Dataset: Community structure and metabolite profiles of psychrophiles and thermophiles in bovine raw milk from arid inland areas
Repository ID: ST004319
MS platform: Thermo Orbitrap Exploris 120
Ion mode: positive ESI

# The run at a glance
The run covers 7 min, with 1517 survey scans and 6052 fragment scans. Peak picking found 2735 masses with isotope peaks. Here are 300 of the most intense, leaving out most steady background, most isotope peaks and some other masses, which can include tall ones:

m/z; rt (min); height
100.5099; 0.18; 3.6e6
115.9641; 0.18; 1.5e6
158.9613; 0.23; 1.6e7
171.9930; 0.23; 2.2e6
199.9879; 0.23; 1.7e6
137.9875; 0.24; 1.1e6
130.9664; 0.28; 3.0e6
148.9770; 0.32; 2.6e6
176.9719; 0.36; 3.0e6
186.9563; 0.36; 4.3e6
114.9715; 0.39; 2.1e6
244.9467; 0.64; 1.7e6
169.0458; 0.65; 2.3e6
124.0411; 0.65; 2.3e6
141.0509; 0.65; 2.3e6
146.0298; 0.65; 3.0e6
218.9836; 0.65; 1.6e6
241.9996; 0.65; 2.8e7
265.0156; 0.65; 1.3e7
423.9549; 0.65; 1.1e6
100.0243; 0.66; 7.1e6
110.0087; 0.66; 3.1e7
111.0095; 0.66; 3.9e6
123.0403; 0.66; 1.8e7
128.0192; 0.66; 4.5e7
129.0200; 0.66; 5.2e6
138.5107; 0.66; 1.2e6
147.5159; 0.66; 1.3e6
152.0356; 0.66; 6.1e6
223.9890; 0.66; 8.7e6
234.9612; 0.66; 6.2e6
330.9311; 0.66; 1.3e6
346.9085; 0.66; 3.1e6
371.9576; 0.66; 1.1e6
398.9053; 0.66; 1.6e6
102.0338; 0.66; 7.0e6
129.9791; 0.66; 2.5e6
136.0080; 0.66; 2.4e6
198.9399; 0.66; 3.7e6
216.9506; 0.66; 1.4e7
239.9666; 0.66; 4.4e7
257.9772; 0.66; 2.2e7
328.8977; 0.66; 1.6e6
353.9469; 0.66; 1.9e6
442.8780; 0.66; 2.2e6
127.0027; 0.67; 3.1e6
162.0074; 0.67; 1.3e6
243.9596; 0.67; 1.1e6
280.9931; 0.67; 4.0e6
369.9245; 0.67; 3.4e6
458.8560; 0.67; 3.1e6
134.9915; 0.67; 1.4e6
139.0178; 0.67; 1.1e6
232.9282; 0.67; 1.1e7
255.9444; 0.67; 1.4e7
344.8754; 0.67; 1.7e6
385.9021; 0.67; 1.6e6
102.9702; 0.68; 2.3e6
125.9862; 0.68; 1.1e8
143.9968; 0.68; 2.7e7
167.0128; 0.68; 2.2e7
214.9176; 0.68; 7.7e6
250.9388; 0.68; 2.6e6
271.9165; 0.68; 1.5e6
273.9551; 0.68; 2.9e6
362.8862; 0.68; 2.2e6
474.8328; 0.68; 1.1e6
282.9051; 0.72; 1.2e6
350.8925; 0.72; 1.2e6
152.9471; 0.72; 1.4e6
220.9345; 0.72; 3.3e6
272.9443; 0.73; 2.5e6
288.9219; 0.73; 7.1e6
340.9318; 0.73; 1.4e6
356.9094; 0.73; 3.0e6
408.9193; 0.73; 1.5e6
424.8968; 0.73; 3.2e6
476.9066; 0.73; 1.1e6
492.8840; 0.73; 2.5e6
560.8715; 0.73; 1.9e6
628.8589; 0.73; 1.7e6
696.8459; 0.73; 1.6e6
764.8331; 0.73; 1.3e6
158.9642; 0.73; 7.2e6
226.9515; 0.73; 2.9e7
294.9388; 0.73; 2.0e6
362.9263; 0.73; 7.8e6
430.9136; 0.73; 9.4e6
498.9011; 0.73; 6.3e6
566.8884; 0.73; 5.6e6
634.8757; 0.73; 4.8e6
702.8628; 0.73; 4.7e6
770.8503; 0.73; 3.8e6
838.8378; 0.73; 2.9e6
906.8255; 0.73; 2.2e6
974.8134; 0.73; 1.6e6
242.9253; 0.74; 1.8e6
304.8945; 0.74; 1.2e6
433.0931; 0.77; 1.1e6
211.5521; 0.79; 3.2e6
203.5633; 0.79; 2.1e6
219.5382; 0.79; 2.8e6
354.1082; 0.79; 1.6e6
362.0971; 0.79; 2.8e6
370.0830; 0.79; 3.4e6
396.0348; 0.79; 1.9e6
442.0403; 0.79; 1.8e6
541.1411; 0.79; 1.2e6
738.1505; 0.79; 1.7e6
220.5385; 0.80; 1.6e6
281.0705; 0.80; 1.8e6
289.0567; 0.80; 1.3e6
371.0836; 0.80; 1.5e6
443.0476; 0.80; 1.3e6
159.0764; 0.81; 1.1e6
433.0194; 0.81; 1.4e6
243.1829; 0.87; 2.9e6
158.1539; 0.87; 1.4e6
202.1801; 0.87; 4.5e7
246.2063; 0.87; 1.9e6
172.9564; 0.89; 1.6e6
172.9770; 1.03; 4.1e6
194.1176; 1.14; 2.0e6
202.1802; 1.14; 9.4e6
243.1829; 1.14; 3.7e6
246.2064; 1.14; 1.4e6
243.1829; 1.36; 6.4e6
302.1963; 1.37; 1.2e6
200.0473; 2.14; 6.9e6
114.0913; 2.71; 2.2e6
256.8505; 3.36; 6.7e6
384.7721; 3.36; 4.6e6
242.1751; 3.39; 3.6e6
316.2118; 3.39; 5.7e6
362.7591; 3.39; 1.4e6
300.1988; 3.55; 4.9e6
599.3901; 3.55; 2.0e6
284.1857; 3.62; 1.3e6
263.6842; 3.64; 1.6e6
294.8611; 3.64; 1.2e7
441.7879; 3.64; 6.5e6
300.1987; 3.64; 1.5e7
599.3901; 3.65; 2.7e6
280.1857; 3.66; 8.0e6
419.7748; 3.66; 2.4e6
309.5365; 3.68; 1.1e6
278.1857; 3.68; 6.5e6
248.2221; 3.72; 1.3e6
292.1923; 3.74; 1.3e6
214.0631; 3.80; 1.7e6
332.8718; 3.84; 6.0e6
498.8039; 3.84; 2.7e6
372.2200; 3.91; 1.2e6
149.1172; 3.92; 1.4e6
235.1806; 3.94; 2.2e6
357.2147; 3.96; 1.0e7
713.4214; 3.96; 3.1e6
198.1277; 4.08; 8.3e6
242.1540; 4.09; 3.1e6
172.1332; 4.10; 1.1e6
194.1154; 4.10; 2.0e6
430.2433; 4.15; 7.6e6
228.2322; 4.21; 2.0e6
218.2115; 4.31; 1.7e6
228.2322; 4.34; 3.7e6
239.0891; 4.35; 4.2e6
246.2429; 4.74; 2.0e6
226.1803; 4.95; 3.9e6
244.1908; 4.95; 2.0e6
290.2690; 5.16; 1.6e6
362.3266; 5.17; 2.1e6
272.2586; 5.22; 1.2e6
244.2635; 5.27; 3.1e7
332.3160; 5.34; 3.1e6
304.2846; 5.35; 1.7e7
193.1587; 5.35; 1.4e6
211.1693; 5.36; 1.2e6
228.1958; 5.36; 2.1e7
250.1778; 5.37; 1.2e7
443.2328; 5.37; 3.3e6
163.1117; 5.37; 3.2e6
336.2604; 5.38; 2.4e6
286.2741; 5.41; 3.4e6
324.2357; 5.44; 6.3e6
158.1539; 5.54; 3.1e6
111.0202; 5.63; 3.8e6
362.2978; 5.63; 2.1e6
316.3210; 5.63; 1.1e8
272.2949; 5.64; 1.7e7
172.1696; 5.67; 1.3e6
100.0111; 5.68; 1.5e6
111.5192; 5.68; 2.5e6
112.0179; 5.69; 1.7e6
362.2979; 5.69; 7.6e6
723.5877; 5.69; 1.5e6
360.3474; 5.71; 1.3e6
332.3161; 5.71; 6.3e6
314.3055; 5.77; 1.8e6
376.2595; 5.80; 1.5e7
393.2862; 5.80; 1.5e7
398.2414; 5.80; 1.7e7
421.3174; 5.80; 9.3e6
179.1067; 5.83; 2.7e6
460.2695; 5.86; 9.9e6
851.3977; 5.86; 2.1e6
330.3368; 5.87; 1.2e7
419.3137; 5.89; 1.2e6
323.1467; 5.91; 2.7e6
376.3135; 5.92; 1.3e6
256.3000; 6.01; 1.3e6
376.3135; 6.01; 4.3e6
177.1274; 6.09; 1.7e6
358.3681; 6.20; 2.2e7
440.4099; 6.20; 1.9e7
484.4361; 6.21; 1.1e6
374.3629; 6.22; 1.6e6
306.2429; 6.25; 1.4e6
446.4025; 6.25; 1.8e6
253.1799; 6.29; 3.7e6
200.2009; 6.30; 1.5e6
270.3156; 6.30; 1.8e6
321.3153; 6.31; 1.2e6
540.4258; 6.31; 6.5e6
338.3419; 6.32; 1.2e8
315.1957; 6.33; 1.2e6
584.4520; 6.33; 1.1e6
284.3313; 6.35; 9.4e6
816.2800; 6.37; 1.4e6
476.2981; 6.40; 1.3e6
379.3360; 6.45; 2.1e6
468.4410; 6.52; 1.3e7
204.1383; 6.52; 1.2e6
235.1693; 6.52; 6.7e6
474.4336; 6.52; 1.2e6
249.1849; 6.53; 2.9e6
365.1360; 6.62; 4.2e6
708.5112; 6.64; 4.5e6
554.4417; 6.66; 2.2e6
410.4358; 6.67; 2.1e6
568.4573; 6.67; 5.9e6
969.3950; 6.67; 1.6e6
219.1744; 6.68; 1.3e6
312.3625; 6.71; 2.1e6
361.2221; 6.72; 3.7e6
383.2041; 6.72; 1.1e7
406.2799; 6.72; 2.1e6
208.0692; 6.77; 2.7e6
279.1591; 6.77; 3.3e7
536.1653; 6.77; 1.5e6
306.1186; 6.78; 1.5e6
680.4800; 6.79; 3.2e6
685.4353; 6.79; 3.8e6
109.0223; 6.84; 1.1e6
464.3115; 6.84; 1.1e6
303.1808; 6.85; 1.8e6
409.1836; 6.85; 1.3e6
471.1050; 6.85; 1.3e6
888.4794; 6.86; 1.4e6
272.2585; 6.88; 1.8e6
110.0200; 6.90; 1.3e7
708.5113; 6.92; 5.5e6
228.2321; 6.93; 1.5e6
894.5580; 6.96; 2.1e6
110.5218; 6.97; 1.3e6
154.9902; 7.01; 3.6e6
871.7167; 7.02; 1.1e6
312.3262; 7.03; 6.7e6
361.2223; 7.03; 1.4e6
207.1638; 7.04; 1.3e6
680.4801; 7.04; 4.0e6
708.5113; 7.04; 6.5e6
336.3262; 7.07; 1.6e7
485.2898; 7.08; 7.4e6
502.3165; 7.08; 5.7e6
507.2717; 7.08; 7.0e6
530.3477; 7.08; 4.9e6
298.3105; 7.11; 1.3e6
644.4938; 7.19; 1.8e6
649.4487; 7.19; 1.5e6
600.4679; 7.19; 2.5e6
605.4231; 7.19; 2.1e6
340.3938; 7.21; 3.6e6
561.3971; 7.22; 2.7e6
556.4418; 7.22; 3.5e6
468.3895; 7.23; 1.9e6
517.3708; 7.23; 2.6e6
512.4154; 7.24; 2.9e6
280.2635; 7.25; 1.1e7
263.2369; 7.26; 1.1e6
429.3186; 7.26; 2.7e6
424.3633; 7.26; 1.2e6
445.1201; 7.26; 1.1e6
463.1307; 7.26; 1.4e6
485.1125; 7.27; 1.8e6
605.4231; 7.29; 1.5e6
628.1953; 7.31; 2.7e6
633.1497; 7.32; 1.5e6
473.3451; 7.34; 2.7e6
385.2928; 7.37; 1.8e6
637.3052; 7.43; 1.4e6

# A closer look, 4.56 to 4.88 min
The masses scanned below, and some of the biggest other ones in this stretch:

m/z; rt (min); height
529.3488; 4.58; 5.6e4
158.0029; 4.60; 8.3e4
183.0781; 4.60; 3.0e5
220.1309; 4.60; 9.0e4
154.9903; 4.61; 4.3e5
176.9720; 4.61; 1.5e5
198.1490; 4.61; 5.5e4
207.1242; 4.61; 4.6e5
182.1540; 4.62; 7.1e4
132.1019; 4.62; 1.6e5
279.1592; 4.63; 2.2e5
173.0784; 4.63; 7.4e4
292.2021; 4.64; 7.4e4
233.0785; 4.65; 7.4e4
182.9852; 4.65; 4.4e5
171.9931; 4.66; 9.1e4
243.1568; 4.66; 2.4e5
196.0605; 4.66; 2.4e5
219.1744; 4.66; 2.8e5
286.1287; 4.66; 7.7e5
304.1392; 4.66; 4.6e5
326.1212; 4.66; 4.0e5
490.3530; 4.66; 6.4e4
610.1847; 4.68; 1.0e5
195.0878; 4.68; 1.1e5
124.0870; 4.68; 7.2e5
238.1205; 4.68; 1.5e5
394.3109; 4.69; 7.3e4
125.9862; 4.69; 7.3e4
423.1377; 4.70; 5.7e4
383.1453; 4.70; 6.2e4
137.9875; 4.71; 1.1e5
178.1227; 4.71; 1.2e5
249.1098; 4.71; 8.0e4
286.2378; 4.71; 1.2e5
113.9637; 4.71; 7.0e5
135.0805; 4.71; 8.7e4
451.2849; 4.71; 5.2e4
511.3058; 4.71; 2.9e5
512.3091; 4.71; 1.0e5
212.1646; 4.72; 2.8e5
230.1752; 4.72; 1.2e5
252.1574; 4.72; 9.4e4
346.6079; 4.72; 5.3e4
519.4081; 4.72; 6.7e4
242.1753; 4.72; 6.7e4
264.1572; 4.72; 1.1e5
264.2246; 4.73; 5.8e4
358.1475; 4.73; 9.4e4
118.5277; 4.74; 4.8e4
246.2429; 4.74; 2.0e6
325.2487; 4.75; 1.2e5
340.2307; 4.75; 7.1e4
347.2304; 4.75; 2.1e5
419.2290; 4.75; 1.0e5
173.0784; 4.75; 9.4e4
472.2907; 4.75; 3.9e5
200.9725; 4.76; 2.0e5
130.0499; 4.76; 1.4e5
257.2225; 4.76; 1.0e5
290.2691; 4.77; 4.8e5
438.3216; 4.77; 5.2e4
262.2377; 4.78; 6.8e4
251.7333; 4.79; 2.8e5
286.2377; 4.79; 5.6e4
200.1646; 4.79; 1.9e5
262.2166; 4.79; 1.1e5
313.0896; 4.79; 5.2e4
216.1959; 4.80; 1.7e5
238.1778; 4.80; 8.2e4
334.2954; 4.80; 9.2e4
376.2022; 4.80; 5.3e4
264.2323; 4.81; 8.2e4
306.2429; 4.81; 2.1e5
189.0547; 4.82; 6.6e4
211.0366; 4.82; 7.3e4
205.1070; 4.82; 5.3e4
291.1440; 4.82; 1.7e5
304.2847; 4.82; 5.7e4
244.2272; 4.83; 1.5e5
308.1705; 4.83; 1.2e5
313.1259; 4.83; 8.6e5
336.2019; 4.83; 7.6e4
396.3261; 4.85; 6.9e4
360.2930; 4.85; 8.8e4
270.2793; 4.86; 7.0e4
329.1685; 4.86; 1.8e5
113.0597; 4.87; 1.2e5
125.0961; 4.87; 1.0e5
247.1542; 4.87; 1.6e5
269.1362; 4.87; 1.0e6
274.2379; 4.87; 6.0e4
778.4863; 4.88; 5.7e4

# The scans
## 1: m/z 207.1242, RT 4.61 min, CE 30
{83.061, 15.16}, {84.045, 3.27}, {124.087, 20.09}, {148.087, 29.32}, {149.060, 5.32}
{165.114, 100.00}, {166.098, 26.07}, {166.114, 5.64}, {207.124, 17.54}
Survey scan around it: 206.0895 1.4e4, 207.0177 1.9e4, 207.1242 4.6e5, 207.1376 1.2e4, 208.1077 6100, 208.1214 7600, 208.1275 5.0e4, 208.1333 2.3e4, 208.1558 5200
Likely formula C10H14N4O ([M+H]+, ion C10H15N4O+). Estimated probability 0.81.
Peaks:
  83.061 C4H7N2+
  124.087 C6H10N3+
  148.087 C8H10N3+
  165.114 C8H13N4+
  166.098 C8H12N3O+
  207.124 C10H15N4O+ precursor

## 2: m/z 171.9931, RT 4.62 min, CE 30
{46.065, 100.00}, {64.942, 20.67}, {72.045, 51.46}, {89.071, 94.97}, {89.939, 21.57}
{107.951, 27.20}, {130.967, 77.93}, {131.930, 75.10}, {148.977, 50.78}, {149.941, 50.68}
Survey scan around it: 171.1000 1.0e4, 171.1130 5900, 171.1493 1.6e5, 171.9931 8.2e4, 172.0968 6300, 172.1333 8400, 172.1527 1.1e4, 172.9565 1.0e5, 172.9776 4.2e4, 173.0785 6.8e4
No formula scored well. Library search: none.

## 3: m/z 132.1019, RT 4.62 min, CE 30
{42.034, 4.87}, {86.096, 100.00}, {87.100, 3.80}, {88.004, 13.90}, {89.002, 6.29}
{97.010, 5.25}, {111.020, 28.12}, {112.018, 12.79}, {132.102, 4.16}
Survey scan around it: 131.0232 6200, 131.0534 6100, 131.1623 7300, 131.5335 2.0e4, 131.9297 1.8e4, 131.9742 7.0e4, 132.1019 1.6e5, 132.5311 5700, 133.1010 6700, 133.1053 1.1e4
Likely formula C6H13NO2 ([M+H]+, ion C6H14NO2+). A better scan would help confirm this. Estimated probability 0.93.
Ranked candidates for C6H13NO2 [M+H]+:
  Leucine, CC(C)CC(N)C(=O)O, p=0.12
  Isoleucine, CCC(C)C(N)C(=O)O, p=0.06
  Norleucine, CCCCC(N)C(=O)O, p=0.04
  other, p=0.78
Peaks:
  42.034 C2H4N+
  86.096 C5H12N+
  132.102 C6H14NO2+ precursor

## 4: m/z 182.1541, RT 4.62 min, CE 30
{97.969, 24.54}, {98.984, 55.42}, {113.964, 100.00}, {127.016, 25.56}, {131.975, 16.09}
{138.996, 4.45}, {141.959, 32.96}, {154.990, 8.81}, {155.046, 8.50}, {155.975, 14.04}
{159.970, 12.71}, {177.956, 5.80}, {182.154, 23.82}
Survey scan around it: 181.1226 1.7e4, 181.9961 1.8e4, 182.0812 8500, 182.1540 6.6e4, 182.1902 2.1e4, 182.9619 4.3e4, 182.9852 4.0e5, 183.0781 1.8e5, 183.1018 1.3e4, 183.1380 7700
Ion formula C11H20NO+; adduct and structure open. Another ion of the same compound would help confirm this. Much of the strong signal is not assigned to this ion. The spectrum may be mixed.

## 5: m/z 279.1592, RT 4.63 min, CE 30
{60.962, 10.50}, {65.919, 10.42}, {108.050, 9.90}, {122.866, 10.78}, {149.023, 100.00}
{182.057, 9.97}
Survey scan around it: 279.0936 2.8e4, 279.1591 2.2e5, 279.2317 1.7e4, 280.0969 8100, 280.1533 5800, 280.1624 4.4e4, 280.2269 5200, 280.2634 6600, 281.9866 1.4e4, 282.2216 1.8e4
Likely formula C16H22O4 ([M+H]+, ion C16H23O4+). Estimated probability 0.74.
Peaks:
  149.023 C8H5O3+

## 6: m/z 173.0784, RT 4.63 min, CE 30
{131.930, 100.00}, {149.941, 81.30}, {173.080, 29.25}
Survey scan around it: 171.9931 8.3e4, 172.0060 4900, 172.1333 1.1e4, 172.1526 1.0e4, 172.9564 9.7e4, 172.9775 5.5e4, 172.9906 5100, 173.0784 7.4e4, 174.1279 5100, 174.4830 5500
Likely inorganic or metal-containing ion. A better scan would help confirm this. Estimated probability 0.78. The spectrum may be mixed.

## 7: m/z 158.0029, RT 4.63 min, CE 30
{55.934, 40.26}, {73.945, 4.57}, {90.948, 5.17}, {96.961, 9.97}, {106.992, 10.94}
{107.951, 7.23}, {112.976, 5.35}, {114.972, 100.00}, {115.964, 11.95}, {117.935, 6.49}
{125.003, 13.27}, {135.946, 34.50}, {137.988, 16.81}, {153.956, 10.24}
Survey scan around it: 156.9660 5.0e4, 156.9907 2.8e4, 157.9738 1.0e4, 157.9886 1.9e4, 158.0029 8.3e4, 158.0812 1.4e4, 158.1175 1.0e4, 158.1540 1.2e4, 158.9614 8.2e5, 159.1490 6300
Likely inorganic or metal-containing ion. Estimated probability 0.80.

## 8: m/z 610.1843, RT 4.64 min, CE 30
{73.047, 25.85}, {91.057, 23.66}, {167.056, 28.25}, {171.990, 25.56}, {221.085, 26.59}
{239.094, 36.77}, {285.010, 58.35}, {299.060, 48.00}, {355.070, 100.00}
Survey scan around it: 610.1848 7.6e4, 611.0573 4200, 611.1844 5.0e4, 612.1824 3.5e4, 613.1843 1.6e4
Likely siloxane background ion. Estimated probability 0.95.

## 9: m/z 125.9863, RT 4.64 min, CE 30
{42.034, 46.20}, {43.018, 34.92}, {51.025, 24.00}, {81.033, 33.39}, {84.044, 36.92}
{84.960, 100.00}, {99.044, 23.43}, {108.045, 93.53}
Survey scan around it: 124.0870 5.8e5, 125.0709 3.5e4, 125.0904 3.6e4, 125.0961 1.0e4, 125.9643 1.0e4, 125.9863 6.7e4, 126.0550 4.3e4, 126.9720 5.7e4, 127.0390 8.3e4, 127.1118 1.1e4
No formula scored well. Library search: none.

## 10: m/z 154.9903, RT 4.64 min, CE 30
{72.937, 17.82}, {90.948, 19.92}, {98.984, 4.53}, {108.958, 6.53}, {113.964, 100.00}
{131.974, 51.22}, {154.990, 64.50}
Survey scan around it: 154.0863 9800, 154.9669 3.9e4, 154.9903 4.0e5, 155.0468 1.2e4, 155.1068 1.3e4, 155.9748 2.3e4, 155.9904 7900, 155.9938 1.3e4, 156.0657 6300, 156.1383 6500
Likely inorganic or metal-containing ion. Estimated probability 0.80.

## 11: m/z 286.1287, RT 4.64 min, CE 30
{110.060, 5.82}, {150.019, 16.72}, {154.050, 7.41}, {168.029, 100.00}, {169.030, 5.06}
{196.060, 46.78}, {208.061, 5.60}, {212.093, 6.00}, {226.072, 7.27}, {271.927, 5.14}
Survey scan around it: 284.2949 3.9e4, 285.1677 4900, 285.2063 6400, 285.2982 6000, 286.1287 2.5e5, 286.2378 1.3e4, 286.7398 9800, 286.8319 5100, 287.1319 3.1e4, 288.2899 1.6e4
Likely formula C13H19NO6 ([M+H]+, ion C13H20NO6+). Estimated probability 0.81.
Peaks:
  110.060 C6H8NO+
  150.019 C7H4NO3+
  154.050 C7H8NO3+
  168.029 C7H6NO4+
  196.060 C9H10NO4+
  208.061 C10H10NO4+

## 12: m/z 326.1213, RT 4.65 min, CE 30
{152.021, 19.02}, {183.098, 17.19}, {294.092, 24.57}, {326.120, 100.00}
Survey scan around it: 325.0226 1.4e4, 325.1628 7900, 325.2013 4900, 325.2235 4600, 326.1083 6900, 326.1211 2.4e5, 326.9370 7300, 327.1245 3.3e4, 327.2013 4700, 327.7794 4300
Ion formula probably C18H17N2O4+. What was isolated is the M+1 isotope of that ion.

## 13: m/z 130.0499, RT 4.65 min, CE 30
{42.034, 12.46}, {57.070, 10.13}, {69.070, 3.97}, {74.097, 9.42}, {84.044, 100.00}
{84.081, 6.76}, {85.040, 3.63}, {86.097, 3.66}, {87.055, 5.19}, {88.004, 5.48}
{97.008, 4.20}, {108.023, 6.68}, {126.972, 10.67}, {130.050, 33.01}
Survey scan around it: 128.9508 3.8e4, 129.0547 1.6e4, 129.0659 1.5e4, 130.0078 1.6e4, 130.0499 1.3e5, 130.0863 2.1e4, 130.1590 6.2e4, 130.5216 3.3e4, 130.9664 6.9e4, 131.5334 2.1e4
[M+H]+ of C5H7NO3, probably Pyroglutamic acid, O=C1CCC(C(=O)O)N1. Estimated probability 0.72. Class: Carboxylic acids and derivatives. The spectrum may be mixed.
Ranked candidates for C5H7NO3 [M+H]+:
  Pyroglutamic acid, O=C1CCC(C(=O)O)N1, p=0.72
  other, p=0.28
Peaks:
  42.034 C2H4N+
  84.044 C4H6NO+
  130.050 C5H8NO3+ precursor

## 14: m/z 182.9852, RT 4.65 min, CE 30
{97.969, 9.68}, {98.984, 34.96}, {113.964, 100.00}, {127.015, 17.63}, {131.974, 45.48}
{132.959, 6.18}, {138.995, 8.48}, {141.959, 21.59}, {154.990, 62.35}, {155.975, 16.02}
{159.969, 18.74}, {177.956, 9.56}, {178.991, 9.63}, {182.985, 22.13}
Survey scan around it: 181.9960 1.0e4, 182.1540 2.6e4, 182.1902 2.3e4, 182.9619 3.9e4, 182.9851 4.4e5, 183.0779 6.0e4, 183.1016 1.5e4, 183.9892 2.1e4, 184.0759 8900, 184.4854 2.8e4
Likely inorganic or metal-containing ion. Estimated probability 0.80.

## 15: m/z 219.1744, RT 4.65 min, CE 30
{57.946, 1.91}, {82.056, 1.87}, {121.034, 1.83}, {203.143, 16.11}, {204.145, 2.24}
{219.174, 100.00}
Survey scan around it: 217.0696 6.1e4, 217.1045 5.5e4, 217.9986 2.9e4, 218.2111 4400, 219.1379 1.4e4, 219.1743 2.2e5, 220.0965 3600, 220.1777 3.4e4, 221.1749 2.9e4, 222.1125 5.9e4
Ion formula C15H23O+; adduct and structure open. Estimated probability 0.95.
Ranked candidates for C15H22O [M+H]+:
  3,4,4a,8,8-pentamethyl-6,7-dihydro-5H-naphthalen-2-one, CC1=C(C)C2(C)CCCC(C)(C)C2=CC1=O, p=0.12
  other, p=0.88
Peaks:
  203.143 C14H19O+
  219.174 C15H23O+ precursor

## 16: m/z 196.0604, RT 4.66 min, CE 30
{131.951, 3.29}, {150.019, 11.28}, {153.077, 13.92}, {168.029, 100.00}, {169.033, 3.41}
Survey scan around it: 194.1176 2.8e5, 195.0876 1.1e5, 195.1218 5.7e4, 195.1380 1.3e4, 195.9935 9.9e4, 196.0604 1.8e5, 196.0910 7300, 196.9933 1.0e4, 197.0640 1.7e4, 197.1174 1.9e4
Elutes with scan 11, whose fragments include this mass, so it may be a piece formed before the scan. Going by this scan only: Likely formula C9H9NO4 ([M+H]+, ion C9H10NO4+). Estimated probability 0.90.
Ranked candidates for C9H9NO4 [M+H]+:
  ethyl 3-nitrobenzoate, CCOC(=O)c1cccc([N+](=O)[O-])c1, p=0.08
  ethyl 4-nitrobenzoate, CCOC(=O)c1ccc([N+](=O)[O-])cc1, p=0.05
  other, p=0.87
Peaks:
  150.019 C7H4NO3+
  168.029 C7H6NO4+

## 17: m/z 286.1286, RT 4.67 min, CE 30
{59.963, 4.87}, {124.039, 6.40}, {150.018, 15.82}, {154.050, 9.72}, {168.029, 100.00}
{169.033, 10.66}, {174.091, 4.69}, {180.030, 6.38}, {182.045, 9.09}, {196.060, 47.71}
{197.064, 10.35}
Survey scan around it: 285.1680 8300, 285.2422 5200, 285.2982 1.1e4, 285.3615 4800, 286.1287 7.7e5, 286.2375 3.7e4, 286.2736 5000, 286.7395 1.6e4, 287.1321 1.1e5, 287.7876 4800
Ion formula C13H20NO6+; adduct and structure open. Estimated probability 0.99.
Peaks:
  124.039 C6H6NO2+
  150.018 C7H4NO3+
  154.050 C7H8NO3+
  168.029 C7H6NO4+
  174.091 C11H12NO+
  182.045 C8H8NO4+
  196.060 C9H10NO4+

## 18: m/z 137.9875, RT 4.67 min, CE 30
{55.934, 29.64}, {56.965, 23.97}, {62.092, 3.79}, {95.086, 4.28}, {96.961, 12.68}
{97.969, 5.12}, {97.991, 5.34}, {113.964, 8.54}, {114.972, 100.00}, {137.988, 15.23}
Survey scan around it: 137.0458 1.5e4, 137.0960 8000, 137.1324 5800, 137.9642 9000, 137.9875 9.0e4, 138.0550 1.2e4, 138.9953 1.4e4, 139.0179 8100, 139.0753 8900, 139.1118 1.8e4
Likely inorganic or metal-containing ion. Estimated probability 0.80.

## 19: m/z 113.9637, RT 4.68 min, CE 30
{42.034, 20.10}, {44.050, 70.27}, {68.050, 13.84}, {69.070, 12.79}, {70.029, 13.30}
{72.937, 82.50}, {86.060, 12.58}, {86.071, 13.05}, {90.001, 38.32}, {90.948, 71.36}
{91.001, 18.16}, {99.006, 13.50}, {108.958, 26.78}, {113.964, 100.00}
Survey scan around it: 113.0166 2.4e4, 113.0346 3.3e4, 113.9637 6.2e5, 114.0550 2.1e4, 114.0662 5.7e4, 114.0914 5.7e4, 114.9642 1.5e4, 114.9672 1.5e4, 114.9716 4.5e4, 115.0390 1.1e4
Probably not a sample metabolite as such: iron adduct ion, FeC2H4NO+. Estimated probability 0.97.

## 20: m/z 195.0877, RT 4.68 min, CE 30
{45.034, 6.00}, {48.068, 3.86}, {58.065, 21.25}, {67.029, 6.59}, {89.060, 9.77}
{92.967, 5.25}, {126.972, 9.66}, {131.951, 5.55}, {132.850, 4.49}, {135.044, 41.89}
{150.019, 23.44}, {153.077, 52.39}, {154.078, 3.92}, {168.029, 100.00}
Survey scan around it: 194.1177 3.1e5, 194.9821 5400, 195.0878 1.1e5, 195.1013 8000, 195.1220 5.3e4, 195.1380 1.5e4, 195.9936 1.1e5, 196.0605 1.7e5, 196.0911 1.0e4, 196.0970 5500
Ion formula probably C8H11N4O2+.

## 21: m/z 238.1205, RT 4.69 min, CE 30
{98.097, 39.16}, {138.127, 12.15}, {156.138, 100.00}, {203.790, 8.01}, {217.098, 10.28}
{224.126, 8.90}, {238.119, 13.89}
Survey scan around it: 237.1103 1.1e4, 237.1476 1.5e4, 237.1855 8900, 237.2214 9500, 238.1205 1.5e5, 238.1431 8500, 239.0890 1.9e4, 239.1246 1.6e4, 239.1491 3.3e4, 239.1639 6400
Ion formula probably C11H21KNO2+. Another ion of the same compound would help confirm this. Estimated probability 0.89.
Peaks:
  98.097 C6H12N+
  138.127 C9H16N+
  156.138 C9H18NO+
  238.119 C11H21KNO2+ precursor

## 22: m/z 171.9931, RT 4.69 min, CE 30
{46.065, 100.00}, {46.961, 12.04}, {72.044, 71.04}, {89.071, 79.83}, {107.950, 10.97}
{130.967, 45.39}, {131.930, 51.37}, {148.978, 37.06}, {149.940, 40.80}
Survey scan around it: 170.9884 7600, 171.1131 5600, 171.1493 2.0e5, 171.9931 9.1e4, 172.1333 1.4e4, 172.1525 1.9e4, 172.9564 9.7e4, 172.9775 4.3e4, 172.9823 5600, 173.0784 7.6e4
No formula scored well. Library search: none.

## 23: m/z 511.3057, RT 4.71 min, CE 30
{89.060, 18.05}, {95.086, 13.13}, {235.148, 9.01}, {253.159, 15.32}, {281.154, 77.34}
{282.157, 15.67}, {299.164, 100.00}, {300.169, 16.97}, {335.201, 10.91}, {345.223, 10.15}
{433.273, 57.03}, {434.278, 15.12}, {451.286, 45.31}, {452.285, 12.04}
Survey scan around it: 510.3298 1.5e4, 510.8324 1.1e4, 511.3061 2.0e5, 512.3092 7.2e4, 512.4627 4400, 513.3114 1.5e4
Ion formula probably C31H43O6+. Estimated probability 0.67.
Peaks:
  95.086 C7H11+
  235.148 C18H19+
  253.159 C18H21O+
  281.154 C19H21O2+
  299.164 C19H23O3+
  335.201 C23H27O2+
  433.273 C29H37O3+
  451.286 C29H39O4+

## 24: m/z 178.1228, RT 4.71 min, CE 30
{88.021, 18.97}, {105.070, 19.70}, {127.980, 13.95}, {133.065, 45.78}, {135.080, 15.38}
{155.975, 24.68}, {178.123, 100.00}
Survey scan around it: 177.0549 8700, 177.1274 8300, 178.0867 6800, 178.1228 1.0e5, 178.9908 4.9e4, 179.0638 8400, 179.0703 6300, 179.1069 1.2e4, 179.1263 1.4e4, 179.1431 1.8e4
Ion formula C11H16NO+; adduct and structure open. Estimated probability 0.99.
Peaks:
  105.070 C8H9+
  133.065 C9H9O+
  135.080 C9H11O+
  178.123 C11H16NO+ precursor

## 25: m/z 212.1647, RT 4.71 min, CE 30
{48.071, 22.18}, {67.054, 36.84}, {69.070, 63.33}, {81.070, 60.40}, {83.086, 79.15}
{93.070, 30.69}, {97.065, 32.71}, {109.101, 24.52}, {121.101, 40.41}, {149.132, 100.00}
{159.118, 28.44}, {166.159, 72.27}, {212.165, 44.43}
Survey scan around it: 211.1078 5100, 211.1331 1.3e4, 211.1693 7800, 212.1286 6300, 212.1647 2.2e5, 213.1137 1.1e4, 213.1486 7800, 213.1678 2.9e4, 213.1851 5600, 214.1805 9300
Ion formula C12H22NO2+; adduct and structure open. Estimated probability 1.00.
Peaks:
  67.054 C5H7+
  69.070 C5H9+
  81.070 C6H9+
  83.086 C6H11+
  93.070 C7H9+
  97.065 C6H9O+
  109.101 C8H13+
  121.101 C9H13+
  149.132 C11H17+
  159.118 C12H15+
  166.159 C11H20N+
  212.165 C12H22NO2+ precursor

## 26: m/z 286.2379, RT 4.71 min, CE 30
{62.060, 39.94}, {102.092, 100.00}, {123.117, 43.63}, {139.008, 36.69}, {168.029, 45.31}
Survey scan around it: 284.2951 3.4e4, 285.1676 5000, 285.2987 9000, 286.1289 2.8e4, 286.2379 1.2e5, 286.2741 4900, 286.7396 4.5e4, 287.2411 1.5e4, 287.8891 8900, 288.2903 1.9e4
Ion formula C16H32NO3+; adduct and structure open. Estimated probability 0.95.
Ranked candidates for C16H31NO3 [M+H]+:
  Gly-C14:0, CCCCCCCCCCCCCC(=O)NCC(=O)O, p=0.34
  other, p=0.66
Peaks:
  62.060 C2H8NO+
  102.092 C5H12NO+
  123.117 C9H15+

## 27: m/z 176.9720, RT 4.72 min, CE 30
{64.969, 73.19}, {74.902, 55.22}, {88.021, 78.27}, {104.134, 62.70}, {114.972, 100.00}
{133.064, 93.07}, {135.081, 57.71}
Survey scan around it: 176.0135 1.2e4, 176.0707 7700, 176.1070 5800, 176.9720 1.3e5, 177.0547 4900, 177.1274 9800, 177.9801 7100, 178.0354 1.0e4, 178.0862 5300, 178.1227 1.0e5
Likely inorganic or metal-containing ion. A better scan would help confirm this. Estimated probability 0.78.

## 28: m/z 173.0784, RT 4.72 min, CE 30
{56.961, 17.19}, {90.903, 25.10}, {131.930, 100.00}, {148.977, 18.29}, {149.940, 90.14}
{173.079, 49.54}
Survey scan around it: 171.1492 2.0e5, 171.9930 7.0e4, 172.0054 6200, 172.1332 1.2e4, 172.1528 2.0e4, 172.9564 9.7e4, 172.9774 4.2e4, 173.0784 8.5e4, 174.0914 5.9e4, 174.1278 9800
Likely inorganic or metal-containing ion. A better scan would help confirm this. Estimated probability 0.78. The spectrum may be mixed.

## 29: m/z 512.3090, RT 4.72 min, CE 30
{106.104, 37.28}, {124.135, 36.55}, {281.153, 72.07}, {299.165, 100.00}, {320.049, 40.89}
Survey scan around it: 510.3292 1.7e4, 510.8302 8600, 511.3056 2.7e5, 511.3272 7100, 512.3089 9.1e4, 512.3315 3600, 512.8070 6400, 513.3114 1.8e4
Ion formula probably C31H43O6+. What was isolated is the M+1 isotope of that ion. Estimated probability 0.83.

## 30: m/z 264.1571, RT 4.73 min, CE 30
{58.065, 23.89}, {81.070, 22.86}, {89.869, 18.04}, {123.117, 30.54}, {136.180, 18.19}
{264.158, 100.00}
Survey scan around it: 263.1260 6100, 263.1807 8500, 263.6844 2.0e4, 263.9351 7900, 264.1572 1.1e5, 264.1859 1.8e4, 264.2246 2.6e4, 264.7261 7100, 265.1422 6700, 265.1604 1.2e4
Ion formula probably C13H23NNaO3+. Another ion of the same compound would help confirm this. Estimated probability 0.87.
Peaks:
  58.065 C3H8N+
  81.070 C6H9+
  123.117 C9H15+
  264.158 C13H23NNaO3+ precursor

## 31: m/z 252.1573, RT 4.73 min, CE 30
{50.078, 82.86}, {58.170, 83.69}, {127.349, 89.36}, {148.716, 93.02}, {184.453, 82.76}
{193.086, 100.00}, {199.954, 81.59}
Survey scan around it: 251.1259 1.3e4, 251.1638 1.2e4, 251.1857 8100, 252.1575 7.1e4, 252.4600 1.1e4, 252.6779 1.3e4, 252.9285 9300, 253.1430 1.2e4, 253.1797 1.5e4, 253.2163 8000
Ion formula C12H23NNaO3+; adduct and structure open. Another ion of the same compound would help confirm this. Much of the strong signal is not assigned to this ion.

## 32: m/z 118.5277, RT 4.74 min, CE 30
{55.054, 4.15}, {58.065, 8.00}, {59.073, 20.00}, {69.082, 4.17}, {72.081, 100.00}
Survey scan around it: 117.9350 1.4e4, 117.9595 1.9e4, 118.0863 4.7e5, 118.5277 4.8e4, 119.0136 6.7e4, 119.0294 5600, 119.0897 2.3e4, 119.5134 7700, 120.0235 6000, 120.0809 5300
No formula scored well. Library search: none. The spectrum may be mixed.

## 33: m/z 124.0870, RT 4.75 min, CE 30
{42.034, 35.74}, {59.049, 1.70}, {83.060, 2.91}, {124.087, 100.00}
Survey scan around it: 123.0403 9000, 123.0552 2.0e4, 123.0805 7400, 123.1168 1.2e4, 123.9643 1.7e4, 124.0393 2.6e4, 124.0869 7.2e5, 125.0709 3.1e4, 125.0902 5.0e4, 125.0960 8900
Ion formula C6H10N3+; adduct and structure open. Estimated probability 0.98.
Peaks:
  42.034 C2H4N+
  83.060 C4H7N2+
  124.087 C6H10N3+ precursor

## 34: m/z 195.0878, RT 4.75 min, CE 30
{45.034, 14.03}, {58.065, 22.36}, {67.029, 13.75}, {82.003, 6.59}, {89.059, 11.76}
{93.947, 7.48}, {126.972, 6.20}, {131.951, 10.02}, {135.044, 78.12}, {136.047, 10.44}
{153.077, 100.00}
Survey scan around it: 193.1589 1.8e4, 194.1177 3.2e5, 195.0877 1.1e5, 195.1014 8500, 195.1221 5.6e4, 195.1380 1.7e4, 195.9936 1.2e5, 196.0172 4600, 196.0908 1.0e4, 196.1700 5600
Ion formula C8H11N4O2+; adduct and structure open. Estimated probability 0.93.
Peaks:
  45.034 C2H5O+
  58.065 C3H8N+
  67.029 C3H3N2+
  153.077 C6H9N4O+

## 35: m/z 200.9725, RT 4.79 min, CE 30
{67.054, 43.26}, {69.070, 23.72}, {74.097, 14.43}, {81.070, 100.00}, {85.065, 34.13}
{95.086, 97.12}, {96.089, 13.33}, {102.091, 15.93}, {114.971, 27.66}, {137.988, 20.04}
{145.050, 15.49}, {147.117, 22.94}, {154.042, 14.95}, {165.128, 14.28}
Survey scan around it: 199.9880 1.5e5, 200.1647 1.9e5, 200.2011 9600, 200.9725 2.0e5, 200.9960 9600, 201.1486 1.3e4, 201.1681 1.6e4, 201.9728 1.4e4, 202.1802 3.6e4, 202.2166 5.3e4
Mass differences fit C3H2O3 to 114.971. No formula scored well. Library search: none.

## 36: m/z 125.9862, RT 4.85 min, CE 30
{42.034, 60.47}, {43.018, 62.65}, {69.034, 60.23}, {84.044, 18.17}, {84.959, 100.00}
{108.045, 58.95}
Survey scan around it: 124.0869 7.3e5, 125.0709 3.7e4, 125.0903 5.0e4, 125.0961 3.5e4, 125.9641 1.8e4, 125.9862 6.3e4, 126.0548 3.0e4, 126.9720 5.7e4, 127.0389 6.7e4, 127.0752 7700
Likely inorganic or metal-containing ion. A better scan would help confirm this. Estimated probability 0.78.

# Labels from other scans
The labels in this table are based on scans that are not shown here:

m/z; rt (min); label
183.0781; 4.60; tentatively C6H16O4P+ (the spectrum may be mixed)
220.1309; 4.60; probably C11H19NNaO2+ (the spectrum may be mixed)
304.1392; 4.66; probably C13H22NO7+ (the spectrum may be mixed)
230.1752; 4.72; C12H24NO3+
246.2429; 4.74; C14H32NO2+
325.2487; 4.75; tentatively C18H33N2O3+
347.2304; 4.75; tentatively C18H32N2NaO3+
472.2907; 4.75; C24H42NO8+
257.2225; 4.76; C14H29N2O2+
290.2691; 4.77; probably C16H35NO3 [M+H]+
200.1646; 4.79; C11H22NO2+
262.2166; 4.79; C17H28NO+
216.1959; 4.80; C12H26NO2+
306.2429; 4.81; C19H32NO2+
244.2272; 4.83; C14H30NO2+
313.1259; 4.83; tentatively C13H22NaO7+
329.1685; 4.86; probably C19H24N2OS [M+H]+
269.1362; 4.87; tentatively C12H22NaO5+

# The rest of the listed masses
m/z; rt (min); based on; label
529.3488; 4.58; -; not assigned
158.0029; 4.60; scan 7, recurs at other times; probably an inorganic or metal-containing ion (perhaps background, or a peak's tail)
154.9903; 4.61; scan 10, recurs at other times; probably an inorganic or metal-containing ion (perhaps background, or a peak's tail)
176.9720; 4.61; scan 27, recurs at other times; probably an inorganic or metal-containing ion (perhaps background, or a peak's tail)
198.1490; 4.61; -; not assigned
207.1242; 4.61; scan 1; probably C10H14N4O [M+H]+
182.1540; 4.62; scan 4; probably C11H20NO+ (the spectrum may be mixed)
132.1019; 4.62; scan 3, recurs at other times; probably C6H13NO2 [M+H]+ (perhaps background, or a peak's tail)
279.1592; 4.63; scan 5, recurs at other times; probably C16H22O4 [M+H]+ (perhaps background, or a peak's tail)
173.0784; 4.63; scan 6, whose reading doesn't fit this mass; not assigned
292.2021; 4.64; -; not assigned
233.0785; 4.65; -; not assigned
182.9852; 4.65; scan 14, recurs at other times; probably an inorganic or metal-containing ion (perhaps background, or a peak's tail)
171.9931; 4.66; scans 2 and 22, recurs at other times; not assigned (perhaps background, or a peak's tail)
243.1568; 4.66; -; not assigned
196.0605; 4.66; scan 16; probably C9H9NO4 [M+H]+
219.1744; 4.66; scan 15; C15H23O+
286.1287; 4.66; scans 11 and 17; probably C13H19NO6 [M+H]+
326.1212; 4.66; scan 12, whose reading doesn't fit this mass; not assigned
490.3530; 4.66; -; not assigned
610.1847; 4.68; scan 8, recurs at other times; probably a siloxane background ion (perhaps background, or a peak's tail)
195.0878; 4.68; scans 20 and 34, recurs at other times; tentatively C8H11N4O2+ (perhaps background, or a peak's tail)
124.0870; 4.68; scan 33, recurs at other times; C6H10N3+ (perhaps background, or a peak's tail)
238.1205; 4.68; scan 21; tentatively C11H21KNO2+
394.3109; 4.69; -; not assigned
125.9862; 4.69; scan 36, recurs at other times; probably an inorganic or metal-containing ion (perhaps background, or a peak's tail)
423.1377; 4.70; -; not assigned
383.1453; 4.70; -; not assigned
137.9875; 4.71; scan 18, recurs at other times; probably an inorganic or metal-containing ion (perhaps background, or a peak's tail)
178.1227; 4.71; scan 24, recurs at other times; C11H16NO+ (perhaps background, or a peak's tail)
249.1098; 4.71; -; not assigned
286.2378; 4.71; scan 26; C16H32NO3+
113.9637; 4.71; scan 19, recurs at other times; probably an iron adduct ion (perhaps background, or a peak's tail)
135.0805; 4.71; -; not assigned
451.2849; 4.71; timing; probably an in-source fragment of the molecule that gives 511.3058 (tentatively C31H43O6+)
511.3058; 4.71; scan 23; tentatively C31H43O6+
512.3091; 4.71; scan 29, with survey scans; probably an isotope peak of 511.3058
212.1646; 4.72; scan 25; C12H22NO2+
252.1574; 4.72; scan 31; probably C12H23NNaO3+ (the spectrum may be mixed)
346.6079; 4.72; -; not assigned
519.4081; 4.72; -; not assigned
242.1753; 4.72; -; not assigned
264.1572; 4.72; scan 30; tentatively C13H23NNaO3+
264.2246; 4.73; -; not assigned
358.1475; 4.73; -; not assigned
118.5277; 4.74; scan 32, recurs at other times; not assigned (perhaps background, or a peak's tail)
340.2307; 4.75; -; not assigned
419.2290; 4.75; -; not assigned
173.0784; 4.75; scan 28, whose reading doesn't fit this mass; not assigned
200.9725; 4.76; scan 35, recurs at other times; not assigned (perhaps background, or a peak's tail)
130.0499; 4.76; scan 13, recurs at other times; likely Pyroglutamic acid, C5H7NO3 [M+H]+ (the spectrum may be mixed) (perhaps background, or a peak's tail)
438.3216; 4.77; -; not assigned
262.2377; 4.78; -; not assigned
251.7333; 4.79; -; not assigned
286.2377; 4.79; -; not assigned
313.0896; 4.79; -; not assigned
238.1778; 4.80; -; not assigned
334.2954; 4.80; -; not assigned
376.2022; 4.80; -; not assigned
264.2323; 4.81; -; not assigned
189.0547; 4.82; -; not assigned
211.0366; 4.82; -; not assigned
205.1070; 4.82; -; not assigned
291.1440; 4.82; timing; probably [M+H]+ of the molecule that gives 313.1259 (tentatively C13H22O7)
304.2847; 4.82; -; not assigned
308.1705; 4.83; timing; probably [M+NH4]+ of the molecule that gives 313.1259 (tentatively C13H22O7)
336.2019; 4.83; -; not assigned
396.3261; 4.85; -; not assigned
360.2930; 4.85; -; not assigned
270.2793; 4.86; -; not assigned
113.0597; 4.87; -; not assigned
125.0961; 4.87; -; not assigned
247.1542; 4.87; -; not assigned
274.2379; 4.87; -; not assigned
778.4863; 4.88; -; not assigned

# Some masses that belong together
- At 4.83 min, 3 masses probably come from one molecule, C13H22O7: 313.1259 [M+Na]+, 291.1440 [M+H]+ and 308.1705 [M+NH4]+.